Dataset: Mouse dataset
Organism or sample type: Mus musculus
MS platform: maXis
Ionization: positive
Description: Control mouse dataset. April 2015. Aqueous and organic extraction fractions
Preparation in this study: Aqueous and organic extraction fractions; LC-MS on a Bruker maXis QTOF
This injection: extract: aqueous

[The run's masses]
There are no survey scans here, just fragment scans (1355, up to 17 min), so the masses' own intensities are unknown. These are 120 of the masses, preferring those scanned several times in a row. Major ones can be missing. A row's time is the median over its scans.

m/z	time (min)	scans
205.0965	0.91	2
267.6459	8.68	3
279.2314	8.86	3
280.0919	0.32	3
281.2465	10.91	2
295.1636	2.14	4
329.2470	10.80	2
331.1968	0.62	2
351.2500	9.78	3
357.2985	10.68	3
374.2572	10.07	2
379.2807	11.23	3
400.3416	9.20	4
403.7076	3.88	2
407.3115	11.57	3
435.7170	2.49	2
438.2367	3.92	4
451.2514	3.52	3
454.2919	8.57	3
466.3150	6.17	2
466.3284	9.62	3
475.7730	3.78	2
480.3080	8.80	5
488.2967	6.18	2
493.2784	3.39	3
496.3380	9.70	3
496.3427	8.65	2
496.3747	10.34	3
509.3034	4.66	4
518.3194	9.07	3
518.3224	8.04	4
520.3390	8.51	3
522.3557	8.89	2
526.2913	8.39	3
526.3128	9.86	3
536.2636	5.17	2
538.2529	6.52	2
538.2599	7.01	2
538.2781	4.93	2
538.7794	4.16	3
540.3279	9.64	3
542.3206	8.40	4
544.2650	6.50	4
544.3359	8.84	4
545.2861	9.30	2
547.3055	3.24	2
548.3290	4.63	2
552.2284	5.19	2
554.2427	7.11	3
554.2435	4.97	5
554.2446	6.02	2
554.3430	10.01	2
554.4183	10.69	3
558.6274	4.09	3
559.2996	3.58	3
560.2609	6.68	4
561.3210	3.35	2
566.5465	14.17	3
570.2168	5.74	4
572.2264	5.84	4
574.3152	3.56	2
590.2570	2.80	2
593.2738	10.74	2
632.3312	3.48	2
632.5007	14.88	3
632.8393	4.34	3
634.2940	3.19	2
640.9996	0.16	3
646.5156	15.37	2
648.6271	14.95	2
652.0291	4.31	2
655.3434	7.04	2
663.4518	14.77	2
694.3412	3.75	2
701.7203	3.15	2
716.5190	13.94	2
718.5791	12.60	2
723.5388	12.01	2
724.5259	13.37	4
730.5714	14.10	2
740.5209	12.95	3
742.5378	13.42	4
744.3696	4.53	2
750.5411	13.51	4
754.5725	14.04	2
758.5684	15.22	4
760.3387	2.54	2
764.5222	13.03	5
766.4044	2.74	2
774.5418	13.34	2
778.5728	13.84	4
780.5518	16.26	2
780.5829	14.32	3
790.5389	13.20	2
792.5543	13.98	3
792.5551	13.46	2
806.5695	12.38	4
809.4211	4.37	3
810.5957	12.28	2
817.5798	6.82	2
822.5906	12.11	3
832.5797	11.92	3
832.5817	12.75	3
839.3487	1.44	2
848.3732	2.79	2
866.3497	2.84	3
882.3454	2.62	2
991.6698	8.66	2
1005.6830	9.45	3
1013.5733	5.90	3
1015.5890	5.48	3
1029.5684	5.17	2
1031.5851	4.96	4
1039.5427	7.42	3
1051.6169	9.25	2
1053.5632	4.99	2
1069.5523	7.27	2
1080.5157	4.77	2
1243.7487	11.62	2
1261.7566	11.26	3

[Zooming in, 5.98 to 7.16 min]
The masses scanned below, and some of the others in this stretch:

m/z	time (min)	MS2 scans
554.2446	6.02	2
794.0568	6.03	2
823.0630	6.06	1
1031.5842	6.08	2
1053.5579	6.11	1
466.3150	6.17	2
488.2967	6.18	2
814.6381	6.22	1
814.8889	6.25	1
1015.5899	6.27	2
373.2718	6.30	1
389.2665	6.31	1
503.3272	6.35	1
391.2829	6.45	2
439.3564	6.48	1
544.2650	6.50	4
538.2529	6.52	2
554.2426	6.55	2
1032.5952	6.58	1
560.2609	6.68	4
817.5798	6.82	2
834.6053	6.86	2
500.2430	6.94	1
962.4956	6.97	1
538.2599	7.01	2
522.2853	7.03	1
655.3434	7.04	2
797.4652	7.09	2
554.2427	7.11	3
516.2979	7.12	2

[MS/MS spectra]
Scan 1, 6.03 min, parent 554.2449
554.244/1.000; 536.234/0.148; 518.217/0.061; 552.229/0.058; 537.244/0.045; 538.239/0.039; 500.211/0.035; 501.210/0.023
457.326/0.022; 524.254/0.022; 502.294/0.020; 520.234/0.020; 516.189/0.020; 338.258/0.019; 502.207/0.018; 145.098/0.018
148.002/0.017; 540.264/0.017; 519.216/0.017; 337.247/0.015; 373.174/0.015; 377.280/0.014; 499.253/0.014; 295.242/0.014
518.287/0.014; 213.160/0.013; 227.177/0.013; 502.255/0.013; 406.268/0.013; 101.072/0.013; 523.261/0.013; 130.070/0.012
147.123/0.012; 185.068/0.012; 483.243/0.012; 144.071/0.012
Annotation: Mass differences fit H2O to 536.234, 3 H2O to 500.211. Fragments with one fitting formula: 147.123 C5H15N4O+.

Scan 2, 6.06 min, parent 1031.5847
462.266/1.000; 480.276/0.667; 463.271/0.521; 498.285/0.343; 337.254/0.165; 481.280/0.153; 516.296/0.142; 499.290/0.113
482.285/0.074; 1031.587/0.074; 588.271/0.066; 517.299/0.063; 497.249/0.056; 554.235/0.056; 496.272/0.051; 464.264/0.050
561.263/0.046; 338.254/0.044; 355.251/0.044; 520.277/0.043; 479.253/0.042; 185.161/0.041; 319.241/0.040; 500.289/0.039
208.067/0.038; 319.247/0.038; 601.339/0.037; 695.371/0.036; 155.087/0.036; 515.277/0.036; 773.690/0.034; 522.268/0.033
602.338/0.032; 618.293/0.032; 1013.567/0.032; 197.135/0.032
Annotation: The ion is C52H91N2O14S2+.
Assigned peaks:
  1031.587 = precursor
  338.254 = C16H36NO6+

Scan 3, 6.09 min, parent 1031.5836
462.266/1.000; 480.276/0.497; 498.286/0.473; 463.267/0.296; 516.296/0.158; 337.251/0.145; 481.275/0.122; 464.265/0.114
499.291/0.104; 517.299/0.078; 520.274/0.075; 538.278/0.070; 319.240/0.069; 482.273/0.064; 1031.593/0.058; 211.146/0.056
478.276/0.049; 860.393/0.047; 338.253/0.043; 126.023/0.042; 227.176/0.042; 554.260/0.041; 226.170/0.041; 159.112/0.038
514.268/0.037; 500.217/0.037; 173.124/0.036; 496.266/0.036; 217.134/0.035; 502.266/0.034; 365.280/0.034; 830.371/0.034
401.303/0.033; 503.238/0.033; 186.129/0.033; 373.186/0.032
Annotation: The ion is C52H91N2O14S2+.
Assigned peaks:
  1031.593 = precursor
  860.393 = C41H66NO14S2+ (loss of C11H25N)
  211.146 = C16H19+

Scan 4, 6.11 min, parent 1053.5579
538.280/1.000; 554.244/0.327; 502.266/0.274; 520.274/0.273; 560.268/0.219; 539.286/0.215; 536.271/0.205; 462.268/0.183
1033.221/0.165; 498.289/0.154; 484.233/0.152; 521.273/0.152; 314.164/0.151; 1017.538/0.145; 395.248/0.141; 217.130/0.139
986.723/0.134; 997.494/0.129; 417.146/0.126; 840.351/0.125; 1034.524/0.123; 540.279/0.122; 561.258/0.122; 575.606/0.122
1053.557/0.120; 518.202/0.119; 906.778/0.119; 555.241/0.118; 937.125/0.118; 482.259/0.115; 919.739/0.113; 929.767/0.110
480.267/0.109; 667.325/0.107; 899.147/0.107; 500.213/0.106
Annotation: Mass differences fit 2 H2O to 1017.538, C4H8 to 997.494.

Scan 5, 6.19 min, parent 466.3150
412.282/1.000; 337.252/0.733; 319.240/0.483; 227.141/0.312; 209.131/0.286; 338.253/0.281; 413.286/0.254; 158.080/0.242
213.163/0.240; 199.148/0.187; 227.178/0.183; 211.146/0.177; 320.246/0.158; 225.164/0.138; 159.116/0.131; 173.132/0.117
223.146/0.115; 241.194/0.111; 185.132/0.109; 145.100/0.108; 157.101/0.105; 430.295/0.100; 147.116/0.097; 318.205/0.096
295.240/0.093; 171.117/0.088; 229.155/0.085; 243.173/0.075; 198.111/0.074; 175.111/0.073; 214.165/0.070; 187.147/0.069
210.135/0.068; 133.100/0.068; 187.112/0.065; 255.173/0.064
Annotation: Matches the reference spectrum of glycocholic acid. Formula C26H43NO6, ion [M+H]+, structure CC(CCC(=O)NCC(=O)O)C1CCC2C3C(O)CC4CC(O)CCC4(C)C3CC(O)C12C.
Assigned peaks:
  412.282 = C26H38NO3+ (loss of 3 H2O)
  337.252 = C24H33O+
  319.240 = C24H31+
  243.173 = C17H23O+
  241.194 = C18H25+
  227.178 = C17H23+
  227.141 = C16H19O+
  225.164 = C17H21+
  223.146 = C17H19+
  213.163 = C16H21+
  211.146 = C16H19+
  209.131 = C16H17+
  199.148 = C15H19+
  187.147 = C14H19+
  185.132 = C14H17+
  173.132 = C13H17+
  171.117 = C13H15+
  159.116 = C12H15+
  158.080 = C7H12NO3+ (piece *C(C)CCC(=O)NCC(=O)O)
  157.101 = C12H13+
  147.116 = C11H15+
  145.100 = C11H13+
  133.100 = C10H13+

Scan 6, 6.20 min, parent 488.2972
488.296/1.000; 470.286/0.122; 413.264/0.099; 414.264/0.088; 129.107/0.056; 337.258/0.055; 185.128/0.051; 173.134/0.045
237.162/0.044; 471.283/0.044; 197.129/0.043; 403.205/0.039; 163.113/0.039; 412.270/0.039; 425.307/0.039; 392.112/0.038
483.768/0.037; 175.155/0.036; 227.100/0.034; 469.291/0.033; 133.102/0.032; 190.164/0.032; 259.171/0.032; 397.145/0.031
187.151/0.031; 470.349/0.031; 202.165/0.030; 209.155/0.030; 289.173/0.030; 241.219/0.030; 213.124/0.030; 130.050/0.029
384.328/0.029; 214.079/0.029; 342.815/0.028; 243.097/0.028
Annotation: Comes out with scan 5, and the two masses fit one molecule, C26H43NO6, as [M+H]+ there and [M+Na]+ here. That would make the ion C26H43NNaO6+.

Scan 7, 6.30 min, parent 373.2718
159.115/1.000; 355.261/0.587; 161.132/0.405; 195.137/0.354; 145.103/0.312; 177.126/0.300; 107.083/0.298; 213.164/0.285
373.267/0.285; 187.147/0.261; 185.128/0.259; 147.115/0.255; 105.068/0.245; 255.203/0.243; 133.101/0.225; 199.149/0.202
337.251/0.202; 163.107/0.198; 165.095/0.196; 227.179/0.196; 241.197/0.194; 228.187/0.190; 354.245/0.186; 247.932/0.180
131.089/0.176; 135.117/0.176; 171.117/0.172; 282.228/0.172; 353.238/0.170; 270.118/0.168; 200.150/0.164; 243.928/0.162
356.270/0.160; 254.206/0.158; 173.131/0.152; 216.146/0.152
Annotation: The ion is C24H37O3+.
Assigned peaks:
  356.270 = C24H36O2+•
  355.261 = C24H35O2+ (loss of H2O)
  337.251 = C24H33O+ (loss of 2 H2O)
  228.187 = C17H24+•
  227.179 = C17H23+ (loss of C7H14O3)
  213.164 = C16H21+ (loss of C8H16O3)
  199.149 = C15H19+ (loss of C9H18O3)
  195.137 = C12H19O2+ (loss of C12H18O)
  187.147 = C14H19+ (loss of C10H18O3)
  177.126 = C12H17O+ (loss of C12H20O2)
  173.131 = C13H17+
  171.117 = C13H15+
  161.132 = C12H17+
  159.115 = C12H15+
  147.115 = C11H15+
  135.117 = C10H15+
  133.101 = C10H13+

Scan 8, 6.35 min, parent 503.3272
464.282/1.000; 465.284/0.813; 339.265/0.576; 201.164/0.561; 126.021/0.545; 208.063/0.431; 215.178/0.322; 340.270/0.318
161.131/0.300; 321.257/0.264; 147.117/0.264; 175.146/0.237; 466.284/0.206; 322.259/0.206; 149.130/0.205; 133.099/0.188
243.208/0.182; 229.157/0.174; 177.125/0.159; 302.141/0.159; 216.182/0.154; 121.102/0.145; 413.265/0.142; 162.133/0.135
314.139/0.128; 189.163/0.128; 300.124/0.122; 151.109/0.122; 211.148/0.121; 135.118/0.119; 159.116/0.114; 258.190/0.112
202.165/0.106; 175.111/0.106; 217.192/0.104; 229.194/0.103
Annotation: Fragments with one fitting formula: 159.116 C12H15+, 147.117 C11H15+, 121.102 C9H13+.

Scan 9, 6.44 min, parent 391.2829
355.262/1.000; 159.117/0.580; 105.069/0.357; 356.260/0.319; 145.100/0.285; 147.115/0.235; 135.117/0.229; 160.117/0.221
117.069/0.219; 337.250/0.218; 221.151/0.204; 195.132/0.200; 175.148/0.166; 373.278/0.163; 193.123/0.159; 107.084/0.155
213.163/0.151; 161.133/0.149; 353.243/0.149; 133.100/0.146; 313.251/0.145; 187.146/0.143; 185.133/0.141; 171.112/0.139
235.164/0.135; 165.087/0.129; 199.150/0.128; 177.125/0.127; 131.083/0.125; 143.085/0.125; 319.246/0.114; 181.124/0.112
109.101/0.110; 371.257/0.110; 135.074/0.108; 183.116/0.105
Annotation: The ion is C24H39O4+.
Assigned peaks:
  355.262 = C24H35O2+ (loss of 2 H2O)
  337.250 = C24H33O+ (loss of 3 H2O)
  313.251 = C22H33O+ (loss of C2H6O3)
  221.151 = C14H21O2+ (loss of C10H18O2)
  213.163 = C16H21+ (loss of C8H18O4)
  193.123 = C12H17O2+ (loss of C12H22O2)
  187.146 = C14H19+
  183.116 = C14H15+
  175.148 = C13H19+
  161.133 = C12H17+
  159.117 = C12H15+
  145.100 = C11H13+
  143.085 = C11H11+
  135.117 = C10H15+
  133.100 = C10H13+
  117.069 = C9H9+
  109.101 = C8H13+
  107.084 = C8H11+
  105.069 = C8H9+
Possible structures (probability):
  15% 3beta,6beta-Dihydroxychol-4-en-24-oic Acid, CC(CCC(=O)O)C1CCC2C3CC(O)C4=CC(O)CCC4(C)C3CCC12C as [M+H]+
  10% 3beta,7beta-Dihydroxychol-5-en-24-oic Acid, CC(CCC(=O)O)C1CCC2C3C(O)C=C4CC(O)CCC4(C)C3CCC12C as [M+H]+
  6% CC(CCC(=O)O)C1CCC2C3C(CCC12C)C1(C)CCC(O)CC1CC3(O)O as [M+H-H2O]+
  5% Muricholic acid, CC(CCC(=O)O)C1CCC2C3C(O)C(O)C4CC(O)CCC4(C)C3CCC12C as [M+H-H2O]+
  3% 3beta,5alpha,6beta-Trihydroxycholan-24-oic Acid, CC(CCC(=O)O)C1CCC2C3CC(O)C4(O)CC(O)CCC4(C)C3CCC12C as [M+H-H2O]+
  61% other

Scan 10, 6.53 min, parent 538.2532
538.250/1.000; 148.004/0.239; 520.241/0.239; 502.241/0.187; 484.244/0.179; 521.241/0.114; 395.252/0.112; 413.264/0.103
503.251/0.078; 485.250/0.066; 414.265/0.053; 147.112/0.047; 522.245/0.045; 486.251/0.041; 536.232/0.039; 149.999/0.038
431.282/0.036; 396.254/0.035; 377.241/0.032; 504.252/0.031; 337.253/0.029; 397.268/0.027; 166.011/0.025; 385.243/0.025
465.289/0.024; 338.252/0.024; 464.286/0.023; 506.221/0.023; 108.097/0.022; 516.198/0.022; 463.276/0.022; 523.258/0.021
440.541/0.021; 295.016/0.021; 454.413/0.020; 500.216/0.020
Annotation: Mass differences fit H2O to 520.241. Fragments with one fitting formula: 147.112 C6H15N2O2+.

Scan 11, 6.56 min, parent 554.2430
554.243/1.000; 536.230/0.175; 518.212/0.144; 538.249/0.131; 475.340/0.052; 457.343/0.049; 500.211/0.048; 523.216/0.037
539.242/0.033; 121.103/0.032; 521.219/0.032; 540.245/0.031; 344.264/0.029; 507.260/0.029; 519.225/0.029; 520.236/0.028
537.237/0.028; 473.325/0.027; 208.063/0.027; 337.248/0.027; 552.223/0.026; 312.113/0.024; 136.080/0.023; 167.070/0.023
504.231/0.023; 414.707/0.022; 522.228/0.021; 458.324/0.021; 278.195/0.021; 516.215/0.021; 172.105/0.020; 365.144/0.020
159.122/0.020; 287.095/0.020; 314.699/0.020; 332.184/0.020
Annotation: Mass differences fit H2O to 536.230, 3 H2O to 500.211.

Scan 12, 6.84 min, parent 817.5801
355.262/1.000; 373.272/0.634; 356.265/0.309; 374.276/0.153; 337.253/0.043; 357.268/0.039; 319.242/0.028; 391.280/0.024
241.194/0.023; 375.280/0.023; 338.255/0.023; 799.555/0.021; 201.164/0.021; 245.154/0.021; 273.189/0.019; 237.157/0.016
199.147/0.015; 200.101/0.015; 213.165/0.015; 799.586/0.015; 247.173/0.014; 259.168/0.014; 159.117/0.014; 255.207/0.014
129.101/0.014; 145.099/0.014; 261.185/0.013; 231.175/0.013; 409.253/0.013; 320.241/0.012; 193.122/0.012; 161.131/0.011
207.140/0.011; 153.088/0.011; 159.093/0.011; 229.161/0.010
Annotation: The ion is C48H81O10+.
Assigned peaks:
  373.272 = C24H37O3+
  355.262 = C24H35O2+
  337.253 = C24H33O+

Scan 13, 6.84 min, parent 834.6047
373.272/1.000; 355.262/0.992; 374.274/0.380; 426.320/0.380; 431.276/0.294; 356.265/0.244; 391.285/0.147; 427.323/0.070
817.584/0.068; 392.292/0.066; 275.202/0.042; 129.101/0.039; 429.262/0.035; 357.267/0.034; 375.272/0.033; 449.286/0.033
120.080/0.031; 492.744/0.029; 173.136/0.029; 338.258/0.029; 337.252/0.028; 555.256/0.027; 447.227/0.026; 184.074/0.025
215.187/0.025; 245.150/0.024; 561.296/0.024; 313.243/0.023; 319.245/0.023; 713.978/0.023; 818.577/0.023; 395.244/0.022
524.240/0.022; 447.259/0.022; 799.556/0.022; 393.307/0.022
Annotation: The ion is C48H84NO10+.
Assigned peaks:
  817.584 = C48H81O10+ (loss of NH3)
  431.276 = C26H39O5+
  426.320 = C24H44NO5+
  392.292 = C27H38NO+
  373.272 = C24H37O3+
  355.262 = C24H35O2+

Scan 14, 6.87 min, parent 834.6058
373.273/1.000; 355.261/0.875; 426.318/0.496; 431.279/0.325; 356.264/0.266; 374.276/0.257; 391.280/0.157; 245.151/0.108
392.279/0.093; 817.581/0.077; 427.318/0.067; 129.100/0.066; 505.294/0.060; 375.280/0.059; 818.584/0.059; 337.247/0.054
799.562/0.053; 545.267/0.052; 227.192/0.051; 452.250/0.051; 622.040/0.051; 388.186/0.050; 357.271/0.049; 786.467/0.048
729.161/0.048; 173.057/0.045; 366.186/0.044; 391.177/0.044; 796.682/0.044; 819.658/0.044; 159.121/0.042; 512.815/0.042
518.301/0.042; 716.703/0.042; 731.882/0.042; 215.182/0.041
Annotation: The ion is C48H84NO10+.
Assigned peaks:
  817.581 = C48H81O10+ (loss of NH3)
  452.250 = C20H38NO10+
  431.279 = C26H39O5+
  427.318 = C28H43O3+
  426.318 = C24H44NO5+
  392.279 = C23H38NO4+
  373.273 = C24H37O3+
  355.261 = C24H35O2+
  245.151 = C16H21O2+

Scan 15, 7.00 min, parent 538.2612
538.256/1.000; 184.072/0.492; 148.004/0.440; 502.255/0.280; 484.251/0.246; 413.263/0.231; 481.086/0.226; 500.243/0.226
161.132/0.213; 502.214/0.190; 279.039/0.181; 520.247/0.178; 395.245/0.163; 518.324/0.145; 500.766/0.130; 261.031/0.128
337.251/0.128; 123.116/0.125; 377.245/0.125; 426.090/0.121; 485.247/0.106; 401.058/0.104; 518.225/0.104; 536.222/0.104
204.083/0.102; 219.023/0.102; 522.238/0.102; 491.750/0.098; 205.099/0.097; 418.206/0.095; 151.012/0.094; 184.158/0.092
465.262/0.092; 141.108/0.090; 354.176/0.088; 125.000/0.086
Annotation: Mass differences fit H2O to 520.247. Fragments with one fitting formula: 161.132 C12H17+, 123.116 C9H15+.

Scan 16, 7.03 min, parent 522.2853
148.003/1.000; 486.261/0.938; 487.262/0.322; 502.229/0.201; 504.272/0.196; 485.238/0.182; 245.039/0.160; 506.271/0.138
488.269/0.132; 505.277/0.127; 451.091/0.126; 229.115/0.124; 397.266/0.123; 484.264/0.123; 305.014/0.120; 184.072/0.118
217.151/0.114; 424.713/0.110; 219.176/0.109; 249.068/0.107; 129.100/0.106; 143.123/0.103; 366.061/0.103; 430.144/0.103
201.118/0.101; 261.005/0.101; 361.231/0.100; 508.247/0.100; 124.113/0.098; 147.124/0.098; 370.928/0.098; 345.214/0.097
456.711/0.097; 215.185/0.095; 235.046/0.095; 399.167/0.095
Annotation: [M+Na]+ of C26H45NO6S; a weak lead is Taurodeoxycholic acid, CC(CCC(=O)NCCS(=O)(=O)O)C1CCC2C3CCC4CC(O)CCC4(C)C3CC(O)C12C or something close to it.
Assigned peaks:
  505.277 = C26H44NNaO5S+•
  504.272 = C26H43NNaO5S+ (loss of H2O)
  397.266 = C22H39NO3S+•
  361.231 = C20H34NaO4+ (loss of C6H11NO2S)
  219.176 = C12H27OS+
Possible structures for C26H45NO6S [M+Na]+ (probability):
  9% Taurodeoxycholic acid, CC(CCC(=O)NCCS(=O)(=O)O)C1CCC2C3CCC4CC(O)CCC4(C)C3CC(O)C12C
  3% Taurochenodeoxycholic acid, CC(CCC(=O)NCCS(=O)(=O)O)C1CCC2C3C(O)CC4CC(O)CCC4(C)C3CCC12C
  88% other

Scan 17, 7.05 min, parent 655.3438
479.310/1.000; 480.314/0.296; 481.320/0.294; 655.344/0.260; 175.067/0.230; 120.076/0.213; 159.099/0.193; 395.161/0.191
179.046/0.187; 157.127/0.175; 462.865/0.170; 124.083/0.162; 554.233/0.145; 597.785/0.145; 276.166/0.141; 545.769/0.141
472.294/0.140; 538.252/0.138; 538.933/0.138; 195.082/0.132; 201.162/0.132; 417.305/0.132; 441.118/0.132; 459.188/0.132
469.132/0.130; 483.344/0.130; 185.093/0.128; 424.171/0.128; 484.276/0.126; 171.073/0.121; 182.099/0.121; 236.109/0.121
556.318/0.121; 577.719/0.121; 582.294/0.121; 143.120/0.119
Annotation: Ion formula probably C35H52NaO10+. This scan alone may not settle the call.

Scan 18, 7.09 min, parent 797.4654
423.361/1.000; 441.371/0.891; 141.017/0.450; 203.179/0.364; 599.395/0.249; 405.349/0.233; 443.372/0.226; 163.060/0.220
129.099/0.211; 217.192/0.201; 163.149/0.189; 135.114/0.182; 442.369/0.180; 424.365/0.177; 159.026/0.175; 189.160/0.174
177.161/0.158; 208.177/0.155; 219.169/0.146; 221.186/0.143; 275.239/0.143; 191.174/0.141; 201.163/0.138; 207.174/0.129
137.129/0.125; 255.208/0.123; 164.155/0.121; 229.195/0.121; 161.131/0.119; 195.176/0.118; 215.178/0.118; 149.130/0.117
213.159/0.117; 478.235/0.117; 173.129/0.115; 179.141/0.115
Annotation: [M+H]+ of C42H68O14; a weak lead is Soyasaponin III, CC1(C)CC(O)C2(C)CCC3(C)C(=CCC4C5(C)CCC(OC6OC(C(=O)O)C(O)C(O)C6OC6OC(CO)C(O)C(O)C6O)C(C)(CO)C5CCC43C)C2C1 or something close to it.
Assigned peaks:
  478.235 = C22H38O11+•
  443.372 = C26H51O5+
  441.371 = C30H49O2+
  423.361 = C30H47O+
  405.349 = C30H45+
  255.208 = C19H27+
  229.195 = C17H25+
  215.178 = C16H23+
  207.174 = C14H23O+
  203.179 = C15H23+
  201.163 = C15H21+
  163.060 = C6H11O5+
  161.131 = C12H17+
  141.017 = C6H5O4+

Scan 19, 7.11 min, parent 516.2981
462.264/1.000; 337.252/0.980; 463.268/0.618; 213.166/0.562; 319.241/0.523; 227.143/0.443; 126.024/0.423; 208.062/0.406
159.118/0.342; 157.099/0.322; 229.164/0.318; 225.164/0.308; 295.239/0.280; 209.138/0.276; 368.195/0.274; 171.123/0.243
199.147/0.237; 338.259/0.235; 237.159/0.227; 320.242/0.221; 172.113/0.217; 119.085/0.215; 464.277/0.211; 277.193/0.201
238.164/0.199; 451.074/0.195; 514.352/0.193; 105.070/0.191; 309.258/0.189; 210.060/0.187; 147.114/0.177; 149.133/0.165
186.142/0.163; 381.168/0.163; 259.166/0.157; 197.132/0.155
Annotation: C26H45NO7S, [M+H]+: Taurocholic acid or an isomer (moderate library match). CC(CCC(O)=NCCS(=O)(=O)O)C1CCC2C3C(O)CC4CC(O)CCC4(C)C3CC(O)C12C.
Assigned peaks:
  463.268 = C23H43O7S+ (loss of C3H3N)
  462.264 = C26H40NO4S+ (loss of 3 H2O)
  338.259 = C24H34O+•
  337.252 = C24H33O+
  319.241 = C24H31+
  277.193 = C21H25+
  227.143 = C16H19O+
  225.164 = C17H21+
  213.166 = C13H25S+
  209.138 = C9H21O5+
  208.062 = C7H14NO4S+
  199.147 = C15H19+
  197.132 = C15H17+

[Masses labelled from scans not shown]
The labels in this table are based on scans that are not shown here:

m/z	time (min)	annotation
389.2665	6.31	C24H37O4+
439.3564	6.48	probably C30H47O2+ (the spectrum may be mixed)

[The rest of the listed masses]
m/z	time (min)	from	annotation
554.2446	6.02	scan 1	not assigned
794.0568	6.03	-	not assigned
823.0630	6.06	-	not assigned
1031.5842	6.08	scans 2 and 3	C52H91N2O14S2+
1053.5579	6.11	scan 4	not assigned
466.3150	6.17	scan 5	putatively glycocholic acid, C26H43NO6 [M+H]+
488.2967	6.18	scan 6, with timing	probably [M+Na]+ of the molecule that gives 466.3150 (putatively glycocholic acid)
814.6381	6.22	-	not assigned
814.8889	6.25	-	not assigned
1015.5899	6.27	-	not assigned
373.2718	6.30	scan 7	C24H37O3+
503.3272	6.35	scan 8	not assigned
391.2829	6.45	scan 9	C24H39O4+
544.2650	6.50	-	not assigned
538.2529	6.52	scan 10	not assigned
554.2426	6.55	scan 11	not assigned
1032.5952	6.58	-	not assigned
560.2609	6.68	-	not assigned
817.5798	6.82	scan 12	C48H81O10+
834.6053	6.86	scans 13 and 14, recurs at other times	C48H84NO10+ (perhaps background, or a peak's tail)
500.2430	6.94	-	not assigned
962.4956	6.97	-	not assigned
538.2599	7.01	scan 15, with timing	probably [M+K]+ of the molecule that gives 522.2853 (tentatively Taurodeoxycholic acid or an isomer)
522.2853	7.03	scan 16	tentatively Taurodeoxycholic acid or an isomer, C26H45NO6S [M+Na]+
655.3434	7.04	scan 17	tentatively C35H52NaO10+
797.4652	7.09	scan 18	tentatively Soyasaponin III or an isomer, C42H68O14 [M+H]+
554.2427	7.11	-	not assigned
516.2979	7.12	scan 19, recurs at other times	tentatively Taurocholic acid or an isomer, C26H45NO7S [M+H]+ (perhaps background, or a peak's tail)

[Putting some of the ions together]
- At 6.17 min, 2 masses probably come from one molecule, putatively glycocholic acid (C26H43NO6): 466.3150 [M+H]+ and 488.2967 [M+Na]+.
- At 7.03 min, 2 masses probably come from one molecule, tentatively Taurodeoxycholic acid or an isomer (C26H45NO6S): 522.2853 [M+Na]+ and 538.2599 [M+K]+.